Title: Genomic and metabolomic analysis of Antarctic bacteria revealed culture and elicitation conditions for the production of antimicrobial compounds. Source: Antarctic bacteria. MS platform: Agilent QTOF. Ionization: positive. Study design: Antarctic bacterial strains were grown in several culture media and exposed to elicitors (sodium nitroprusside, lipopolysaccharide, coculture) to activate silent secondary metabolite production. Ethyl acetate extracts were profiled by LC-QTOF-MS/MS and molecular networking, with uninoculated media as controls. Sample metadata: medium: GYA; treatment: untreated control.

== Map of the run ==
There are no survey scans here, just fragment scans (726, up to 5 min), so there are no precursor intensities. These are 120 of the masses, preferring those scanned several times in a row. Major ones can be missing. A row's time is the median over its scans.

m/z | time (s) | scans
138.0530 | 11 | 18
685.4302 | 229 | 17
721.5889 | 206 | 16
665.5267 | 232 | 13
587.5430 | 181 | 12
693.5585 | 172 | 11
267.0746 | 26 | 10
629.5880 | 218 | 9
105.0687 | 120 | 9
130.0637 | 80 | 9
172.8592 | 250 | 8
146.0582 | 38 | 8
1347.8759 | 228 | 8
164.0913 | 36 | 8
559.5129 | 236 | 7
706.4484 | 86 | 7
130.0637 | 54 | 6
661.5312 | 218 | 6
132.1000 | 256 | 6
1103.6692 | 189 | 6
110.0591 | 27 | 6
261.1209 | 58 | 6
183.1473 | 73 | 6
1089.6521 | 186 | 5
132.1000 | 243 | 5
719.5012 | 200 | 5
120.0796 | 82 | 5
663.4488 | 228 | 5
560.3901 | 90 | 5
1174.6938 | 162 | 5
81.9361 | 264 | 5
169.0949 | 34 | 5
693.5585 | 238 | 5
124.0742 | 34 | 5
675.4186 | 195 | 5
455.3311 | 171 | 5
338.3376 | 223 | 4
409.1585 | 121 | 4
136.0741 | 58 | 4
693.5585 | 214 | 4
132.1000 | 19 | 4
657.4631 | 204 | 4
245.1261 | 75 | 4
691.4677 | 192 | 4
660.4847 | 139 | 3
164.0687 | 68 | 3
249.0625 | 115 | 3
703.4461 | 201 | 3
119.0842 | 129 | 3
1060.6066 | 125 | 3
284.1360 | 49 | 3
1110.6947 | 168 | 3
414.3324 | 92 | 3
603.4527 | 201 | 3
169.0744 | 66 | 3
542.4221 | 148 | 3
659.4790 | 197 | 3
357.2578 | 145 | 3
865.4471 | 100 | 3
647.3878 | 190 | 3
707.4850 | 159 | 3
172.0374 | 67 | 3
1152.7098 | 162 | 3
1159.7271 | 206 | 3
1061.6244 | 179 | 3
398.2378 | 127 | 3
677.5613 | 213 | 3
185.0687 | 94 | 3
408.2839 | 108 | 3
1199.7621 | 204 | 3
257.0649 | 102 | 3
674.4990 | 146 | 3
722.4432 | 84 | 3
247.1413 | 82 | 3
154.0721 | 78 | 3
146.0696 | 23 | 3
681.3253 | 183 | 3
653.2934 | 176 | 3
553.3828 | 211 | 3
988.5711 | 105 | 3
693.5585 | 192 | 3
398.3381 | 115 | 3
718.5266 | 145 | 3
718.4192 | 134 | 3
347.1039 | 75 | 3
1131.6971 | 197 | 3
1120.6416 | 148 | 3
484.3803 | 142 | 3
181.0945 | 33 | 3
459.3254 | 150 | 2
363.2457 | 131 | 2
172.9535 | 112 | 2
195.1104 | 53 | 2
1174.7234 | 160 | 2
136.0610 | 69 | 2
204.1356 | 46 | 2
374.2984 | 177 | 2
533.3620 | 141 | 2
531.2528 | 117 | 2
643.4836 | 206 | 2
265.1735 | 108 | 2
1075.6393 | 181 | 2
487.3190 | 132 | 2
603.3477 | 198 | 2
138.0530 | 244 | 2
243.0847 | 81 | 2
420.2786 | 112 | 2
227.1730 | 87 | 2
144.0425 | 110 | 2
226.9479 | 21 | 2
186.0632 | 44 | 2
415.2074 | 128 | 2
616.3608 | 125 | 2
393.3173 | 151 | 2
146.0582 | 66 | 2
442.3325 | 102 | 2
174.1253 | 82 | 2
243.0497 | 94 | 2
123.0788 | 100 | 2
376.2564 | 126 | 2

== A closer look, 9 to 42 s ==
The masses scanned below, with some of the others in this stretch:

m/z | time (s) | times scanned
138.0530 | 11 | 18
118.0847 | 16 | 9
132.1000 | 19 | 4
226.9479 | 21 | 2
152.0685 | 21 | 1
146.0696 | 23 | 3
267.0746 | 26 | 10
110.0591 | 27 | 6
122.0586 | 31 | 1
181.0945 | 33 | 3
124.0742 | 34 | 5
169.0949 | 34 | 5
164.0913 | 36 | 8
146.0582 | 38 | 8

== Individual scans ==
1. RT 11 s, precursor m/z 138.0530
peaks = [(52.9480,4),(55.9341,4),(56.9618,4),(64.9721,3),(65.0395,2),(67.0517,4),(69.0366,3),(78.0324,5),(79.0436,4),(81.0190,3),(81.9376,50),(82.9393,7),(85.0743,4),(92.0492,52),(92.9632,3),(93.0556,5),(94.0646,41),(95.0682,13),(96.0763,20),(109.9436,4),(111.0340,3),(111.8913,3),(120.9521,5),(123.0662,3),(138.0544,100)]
Composition C7H8NO2+; not identified further. Class: Pyridines and derivatives.
Peaks:
  138.0544 = C7H8NO2+ precursor
  94.0646 = C6H8N+ (loss of CO2)
  92.0492 = C6H6N+ (loss of CH2O2)
  78.0324 = C5H4N+ (loss of C2H4O2)
  65.0395 = C5H5+ (loss of C2H3NO2)

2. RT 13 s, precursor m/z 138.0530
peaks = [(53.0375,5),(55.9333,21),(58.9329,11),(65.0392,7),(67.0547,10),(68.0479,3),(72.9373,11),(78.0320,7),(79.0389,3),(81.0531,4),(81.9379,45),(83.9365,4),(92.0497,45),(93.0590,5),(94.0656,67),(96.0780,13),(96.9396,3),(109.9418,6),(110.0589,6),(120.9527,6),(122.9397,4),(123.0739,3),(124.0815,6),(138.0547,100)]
Composition C7H8NO2+; not identified further. Class: Pyridines and derivatives.
Peaks:
  138.0547 = C7H8NO2+ precursor
  110.0589 = C6H8NO+ (loss of CO)
  94.0656 = C6H8N+ (loss of CO2)
  92.0497 = C6H6N+ (loss of CH2O2)
  78.0320 = C5H4N+ (loss of C2H4O2)
  68.0479 = C4H6N+ (loss of C3H2O2)
  67.0547 = C5H7+ (loss of C2HNO2)
  65.0392 = C5H5+ (loss of C2H3NO2)
  53.0375 = C4H5+ (loss of C3H3NO2)

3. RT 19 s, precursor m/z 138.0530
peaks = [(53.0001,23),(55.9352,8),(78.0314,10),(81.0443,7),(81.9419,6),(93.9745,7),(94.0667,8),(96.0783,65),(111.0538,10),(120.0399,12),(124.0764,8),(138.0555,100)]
Composition C7H8NO2+; not identified further. This scan alone may not settle the call.

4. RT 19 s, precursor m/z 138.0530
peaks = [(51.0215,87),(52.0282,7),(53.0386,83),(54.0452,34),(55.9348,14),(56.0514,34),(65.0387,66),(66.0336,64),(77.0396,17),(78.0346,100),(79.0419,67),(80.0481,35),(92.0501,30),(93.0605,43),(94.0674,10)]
Composition C7H8NO2+; not identified further. Class: Pyridines and derivatives.
Peaks:
  92.0501 = C6H6N+ (loss of CH2O2)
  80.0481 = C5H6N+ (loss of C2H2O2)
  78.0346 = C5H4N+ (loss of C2H4O2)
  77.0396 = C6H5+ (loss of CH3NO2)
  66.0336 = C4H4N+ (loss of C3H4O2)
  65.0387 = C5H5+ (loss of C2H3NO2)
  53.0386 = C4H5+ (loss of C3H3NO2)
  51.0215 = C4H3+ (loss of C3H5NO2)

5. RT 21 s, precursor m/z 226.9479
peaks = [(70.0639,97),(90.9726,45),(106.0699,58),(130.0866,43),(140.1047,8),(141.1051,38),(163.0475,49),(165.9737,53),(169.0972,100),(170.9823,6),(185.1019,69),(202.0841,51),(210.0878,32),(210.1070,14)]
Probably not a sample metabolite as such: salt cluster ion, C3HO4F3Na3+. This scan alone may not settle the call.

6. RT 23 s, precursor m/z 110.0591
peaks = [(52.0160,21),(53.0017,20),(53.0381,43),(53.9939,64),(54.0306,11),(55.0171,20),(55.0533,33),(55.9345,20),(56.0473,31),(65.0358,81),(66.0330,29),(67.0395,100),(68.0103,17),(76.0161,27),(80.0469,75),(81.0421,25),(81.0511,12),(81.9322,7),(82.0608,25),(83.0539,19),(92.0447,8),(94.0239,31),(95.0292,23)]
Composition C6H8NO+; not identified further. This scan alone may not settle the call. Some main peaks are unassigned, so the spectrum may be mixed.

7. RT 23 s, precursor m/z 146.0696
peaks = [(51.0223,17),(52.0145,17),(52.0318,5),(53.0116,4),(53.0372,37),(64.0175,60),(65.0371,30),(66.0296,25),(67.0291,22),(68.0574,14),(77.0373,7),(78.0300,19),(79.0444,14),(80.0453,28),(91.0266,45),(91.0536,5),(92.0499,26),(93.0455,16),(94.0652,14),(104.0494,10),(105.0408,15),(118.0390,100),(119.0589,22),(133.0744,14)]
Losses from the precursor: HCN to 119.0589, C2H4 to 118.0390. By mass alone: 104.0494 C7H6N+, 94.0652 C6H8N+, 92.0499 C6H6N+, 67.0291 C3H3N2+. No formula scored well. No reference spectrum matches.

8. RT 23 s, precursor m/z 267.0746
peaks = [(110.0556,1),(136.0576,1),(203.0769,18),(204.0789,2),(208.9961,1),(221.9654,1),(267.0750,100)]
Best ion formula, uncertain: C10H16N2NaO3S+.
Peaks:
  267.0750 = C10H16N2NaO3S+ precursor
  203.0769 = C9H12N2NaO2+ (loss of CH4OS)
Ranked candidates for C10H16N2O3S [M+Na]+:
  Cyclo(L-Pro-OMet), C[S+]([O-])CCC1NC(=O)C2CCCN2C1=O (0.41)
  something else (0.59)

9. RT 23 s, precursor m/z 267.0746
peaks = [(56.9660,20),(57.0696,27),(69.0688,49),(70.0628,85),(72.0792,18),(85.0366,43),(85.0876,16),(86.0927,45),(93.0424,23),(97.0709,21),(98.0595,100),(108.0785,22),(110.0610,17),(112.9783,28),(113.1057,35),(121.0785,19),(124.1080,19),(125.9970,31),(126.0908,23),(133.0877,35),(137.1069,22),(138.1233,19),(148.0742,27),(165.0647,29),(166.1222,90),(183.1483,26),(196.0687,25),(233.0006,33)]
Best ion formula, uncertain: C10H16N2NaO3S+. This scan alone may not settle the call.
Peaks:
  166.1222 = C10H16NO+ (loss of NNaO2S)
  165.0647 = C8H9N2O2+
  137.1069 = C8H13N2+ (loss of C2H3NaO3S)
  126.0908 = C7H12NO+ (loss of C3H4NNaO2S)
  125.9970 = C3H5NNaOS+ (loss of C7H11NO2)
  121.0785 = C4H13N2S+ (loss of C6H3NaO3)
  113.1057 = C6H13N2+ (loss of C4H3NaO3S)
  110.0610 = C6H8NO+ (loss of C4H8NNaO2S)
  108.0785 = C5H11NNa+ (loss of C5H5NO3S)
  98.0595 = C5H8NO+ (loss of C5H8NNaO2S)
  93.0424 = C3H6N2Na+ (loss of C7H10O3S)
  72.0792 = C4H10N+ (loss of C6H6NNaO3S)
  69.0688 = C5H9+ (loss of C5H7N2NaO3S)
  57.0696 = C4H9+
Ranked candidates for C10H16N2O3S [M+Na]+:
  Cyclo(L-Pro-OMet), C[S+]([O-])CCC1NC(=O)C2CCCN2C1=O (0.26)
  something else (0.74)

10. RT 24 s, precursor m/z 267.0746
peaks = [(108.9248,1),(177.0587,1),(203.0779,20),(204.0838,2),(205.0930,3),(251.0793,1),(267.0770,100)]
Best ion formula, uncertain: C10H16N2NaO3S+. This scan alone may not settle the call.
Peaks:
  267.0770 = C10H16N2NaO3S+ precursor
  205.0930 = C9H14N2NaO2+ (loss of CH2OS)
  203.0779 = C9H12N2NaO2+ (loss of CH4OS)
Ranked candidates for C10H16N2O3S [M+Na]+:
  Cyclo(L-Pro-OMet), C[S+]([O-])CCC1NC(=O)C2CCCN2C1=O (0.26)
  something else (0.74)

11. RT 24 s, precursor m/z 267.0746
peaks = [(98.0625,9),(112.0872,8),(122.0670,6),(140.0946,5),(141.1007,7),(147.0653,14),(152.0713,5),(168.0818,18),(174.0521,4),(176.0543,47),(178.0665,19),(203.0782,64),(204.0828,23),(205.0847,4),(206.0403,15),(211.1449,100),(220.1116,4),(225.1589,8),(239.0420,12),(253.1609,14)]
Best ion formula, uncertain: C10H16N2NaO3S+. This scan alone may not settle the call.

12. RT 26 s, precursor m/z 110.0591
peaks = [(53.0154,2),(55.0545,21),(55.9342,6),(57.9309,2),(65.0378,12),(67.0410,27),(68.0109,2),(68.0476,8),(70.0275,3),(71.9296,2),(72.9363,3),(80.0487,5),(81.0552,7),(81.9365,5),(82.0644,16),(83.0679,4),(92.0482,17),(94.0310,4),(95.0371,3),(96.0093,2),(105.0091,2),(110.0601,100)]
Composition C6H8NO+; not identified further. Class: Pyridines and derivatives.
Peaks:
  110.0601 = C6H8NO+ precursor
  92.0482 = C6H6N+ (loss of H2O)
  82.0644 = C5H8N+ (loss of CO)
  80.0487 = C5H6N+ (loss of CH2O)
  70.0275 = C3H4NO+ (loss of C3H4)
  68.0476 = C4H6N+ (loss of C2H2O)
  65.0378 = C5H5+ (loss of CH3NO)
  55.0545 = C4H7+ (loss of C2HNO)

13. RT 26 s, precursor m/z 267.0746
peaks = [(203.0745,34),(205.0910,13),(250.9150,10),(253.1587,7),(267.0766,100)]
Best ion formula, uncertain: C10H16N2NaO3S+. This scan alone may not settle the call.
Peaks:
  267.0766 = C10H16N2NaO3S+ precursor
  203.0745 = C9H15O3S+ (loss of CHN2Na)
Ranked candidates for C10H16N2O3S [M+Na]+:
  Cyclo(L-Pro-OMet), C[S+]([O-])CCC1NC(=O)C2CCCN2C1=O (0.26)
  something else (0.74)

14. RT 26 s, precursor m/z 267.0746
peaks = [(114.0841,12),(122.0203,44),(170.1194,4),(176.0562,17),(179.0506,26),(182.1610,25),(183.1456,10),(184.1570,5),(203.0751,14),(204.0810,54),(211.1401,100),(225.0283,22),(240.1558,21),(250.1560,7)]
Best ion formula, uncertain: C10H16N2NaO3S+. This scan alone may not settle the call.

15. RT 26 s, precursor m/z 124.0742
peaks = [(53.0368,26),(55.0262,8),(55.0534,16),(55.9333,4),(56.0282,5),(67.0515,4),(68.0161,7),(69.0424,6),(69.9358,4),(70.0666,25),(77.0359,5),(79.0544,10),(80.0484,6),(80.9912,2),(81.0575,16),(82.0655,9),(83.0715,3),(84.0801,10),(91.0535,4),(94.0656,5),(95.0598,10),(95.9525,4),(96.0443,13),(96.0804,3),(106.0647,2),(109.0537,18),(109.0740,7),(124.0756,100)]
Best ion formula, uncertain: C7H10NO+.
Peaks:
  124.0756 = C7H10NO+ precursor
  106.0647 = C7H8N+ (loss of H2O)
  96.0804 = C6H10N+ (loss of CO)
  96.0443 = C5H6NO+ (loss of C2H4)
  94.0656 = C6H8N+ (loss of CH2O)
  82.0655 = C5H8N+ (loss of C2H2O)
  80.0484 = C5H6N+ (loss of C2H4O)
  79.0544 = C6H7+ (loss of CH3NO)
  55.0534 = C4H7+ (loss of C3H3NO)
  53.0368 = C4H5+ (loss of C3H5NO)
Ranked candidates for C7H9NO [M+H]+:
  2-Amino-4-methylphenol, Cc1ccc(O)c(N)c1 (0.10)
  4-hydroxy-6-methylaniline, Cc1cc(O)ccc1N (0.03)
  something else (0.87)

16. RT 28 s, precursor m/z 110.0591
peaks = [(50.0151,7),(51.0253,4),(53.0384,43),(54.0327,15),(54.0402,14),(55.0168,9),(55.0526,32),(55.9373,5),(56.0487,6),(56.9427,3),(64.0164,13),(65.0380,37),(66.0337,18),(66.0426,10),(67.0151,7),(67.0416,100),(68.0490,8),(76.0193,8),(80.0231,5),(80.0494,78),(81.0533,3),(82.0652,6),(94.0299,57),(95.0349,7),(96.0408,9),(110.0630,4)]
C6H8NO+; most likely C6H7NO as [M+H]+. No structure assigned. Class: Pyridines and derivatives. This scan alone may not settle the call.
Peaks:
  94.0299 = C5H4NO+ (loss of CH4)
  82.0652 = C5H8N+ (loss of CO)
  80.0494 = C5H6N+ (loss of CH2O)
  68.0490 = C4H6N+ (loss of C2H2O)
  66.0337 = C4H4N+ (loss of C2H4O)
  65.0380 = C5H5+ (loss of CH3NO)
  64.0164 = C4H2N+ (loss of C2H6O)
  56.0487 = C3H6N+ (loss of C3H2O)
  55.0526 = C4H7+ (loss of C2HNO)
  55.0168 = C3H3O+ (loss of C3H5N)
  54.0327 = C3H4N+ (loss of C3H4O)
  53.0384 = C4H5+ (loss of C2H3NO)
Ranked candidates for C6H7NO [M+H]+:
  6-Methyl-3-hydroxypyridine, Cc1ccc(O)cn1 (0.32)
  something else (0.68)

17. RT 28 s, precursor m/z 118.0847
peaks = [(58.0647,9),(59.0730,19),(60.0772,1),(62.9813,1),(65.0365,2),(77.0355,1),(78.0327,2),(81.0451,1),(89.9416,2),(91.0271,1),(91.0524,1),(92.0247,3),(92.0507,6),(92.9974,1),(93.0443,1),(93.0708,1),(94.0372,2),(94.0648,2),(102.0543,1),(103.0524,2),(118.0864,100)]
Composition C5H12NO2+; not identified further.
Peaks:
  118.0864 = C5H12NO2+ precursor
  102.0543 = C4H8NO2+ (loss of CH4)
  58.0647 = C3H8N+ (loss of C2H4O2)

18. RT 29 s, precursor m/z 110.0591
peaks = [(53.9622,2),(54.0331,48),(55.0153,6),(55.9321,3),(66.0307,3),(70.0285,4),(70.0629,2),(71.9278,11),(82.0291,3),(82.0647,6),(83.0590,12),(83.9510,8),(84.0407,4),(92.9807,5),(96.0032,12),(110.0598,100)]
C6H8NO+; most likely C6H7NO as [M+H]+. No structure assigned.
Peaks:
  110.0598 = C6H8NO+ precursor
  82.0647 = C5H8N+ (loss of CO)
  82.0291 = C4H4NO+ (loss of C2H4)
  70.0285 = C3H4NO+ (loss of C3H4)
  54.0331 = C3H4N+ (loss of C3H4O)
Ranked candidates for C6H7NO [M+H]+:
  2-ethenoxy-1H-pyrrole, C=COc1ccc[nH]1 (0.34)
  3,6-dihydro-2H-furo[2,3-b]pyrrole, c1cc2c([nH]1)OCC2 (0.06)
  2-ethenyl-4-methyl-1,3-oxazole, C=Cc1nc(C)co1 (0.05)
  something else (0.55)

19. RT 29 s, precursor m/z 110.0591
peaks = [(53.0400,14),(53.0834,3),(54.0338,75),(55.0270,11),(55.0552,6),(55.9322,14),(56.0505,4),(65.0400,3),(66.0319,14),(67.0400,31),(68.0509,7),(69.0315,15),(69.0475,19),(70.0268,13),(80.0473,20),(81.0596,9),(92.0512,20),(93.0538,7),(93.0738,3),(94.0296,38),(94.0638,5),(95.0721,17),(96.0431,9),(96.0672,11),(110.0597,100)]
C6H8NO+; most likely C6H7NO as [M+H]+. No structure assigned.

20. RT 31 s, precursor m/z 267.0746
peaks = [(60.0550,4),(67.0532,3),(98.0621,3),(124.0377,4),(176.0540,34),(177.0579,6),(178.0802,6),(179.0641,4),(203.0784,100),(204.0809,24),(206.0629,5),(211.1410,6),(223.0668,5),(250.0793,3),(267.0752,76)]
Best ion formula, uncertain: C10H16N2NaO3S+. This scan alone may not settle the call.
Peaks:
  267.0752 = C10H16N2NaO3S+ precursor
  203.0784 = C9H12N2NaO2+ (loss of CH4OS)
  176.0540 = C10H10NS+
Ranked candidates for C10H16N2O3S [M+Na]+:
  Cyclo(L-Pro-OMet), C[S+]([O-])CCC1NC(=O)C2CCCN2C1=O (0.26)
  something else (0.74)

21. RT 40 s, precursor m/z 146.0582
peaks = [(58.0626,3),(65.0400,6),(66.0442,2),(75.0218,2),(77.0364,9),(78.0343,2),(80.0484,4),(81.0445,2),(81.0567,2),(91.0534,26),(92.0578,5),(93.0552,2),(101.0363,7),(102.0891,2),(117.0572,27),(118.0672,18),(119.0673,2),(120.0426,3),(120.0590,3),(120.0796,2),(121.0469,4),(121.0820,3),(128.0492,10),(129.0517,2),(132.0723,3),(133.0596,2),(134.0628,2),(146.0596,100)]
Composition C9H8NO+; not identified further. Class: Quinolines and derivatives.
Peaks:
  146.0596 = C9H8NO+ precursor
  128.0492 = C9H6N+ (loss of H2O)
  120.0426 = C7H6NO+ (loss of C2H2)
  91.0534 = C7H7+ (loss of C2HNO)
  80.0484 = C5H6N+ (loss of C4H2O)
  78.0343 = C5H4N+ (loss of C4H4O)
  65.0400 = C5H5+ (loss of C4H3NO)

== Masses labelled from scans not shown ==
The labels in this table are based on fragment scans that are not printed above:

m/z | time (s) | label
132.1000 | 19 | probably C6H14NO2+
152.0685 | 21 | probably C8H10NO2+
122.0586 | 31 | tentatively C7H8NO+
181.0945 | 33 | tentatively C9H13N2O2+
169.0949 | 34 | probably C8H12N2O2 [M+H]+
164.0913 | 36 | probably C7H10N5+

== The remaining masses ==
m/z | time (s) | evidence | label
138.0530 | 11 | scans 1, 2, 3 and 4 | C7H8NO2+
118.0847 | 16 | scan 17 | C5H12NO2+
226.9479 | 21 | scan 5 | probably a salt cluster ion
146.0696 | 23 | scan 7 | unlabelled
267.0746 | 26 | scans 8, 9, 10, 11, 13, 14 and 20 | tentatively C10H16N2NaO3S+
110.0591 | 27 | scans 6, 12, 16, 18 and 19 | probably C6H7NO [M+H]+
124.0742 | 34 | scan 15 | tentatively C7H10NO+
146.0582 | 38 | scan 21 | C9H8NO+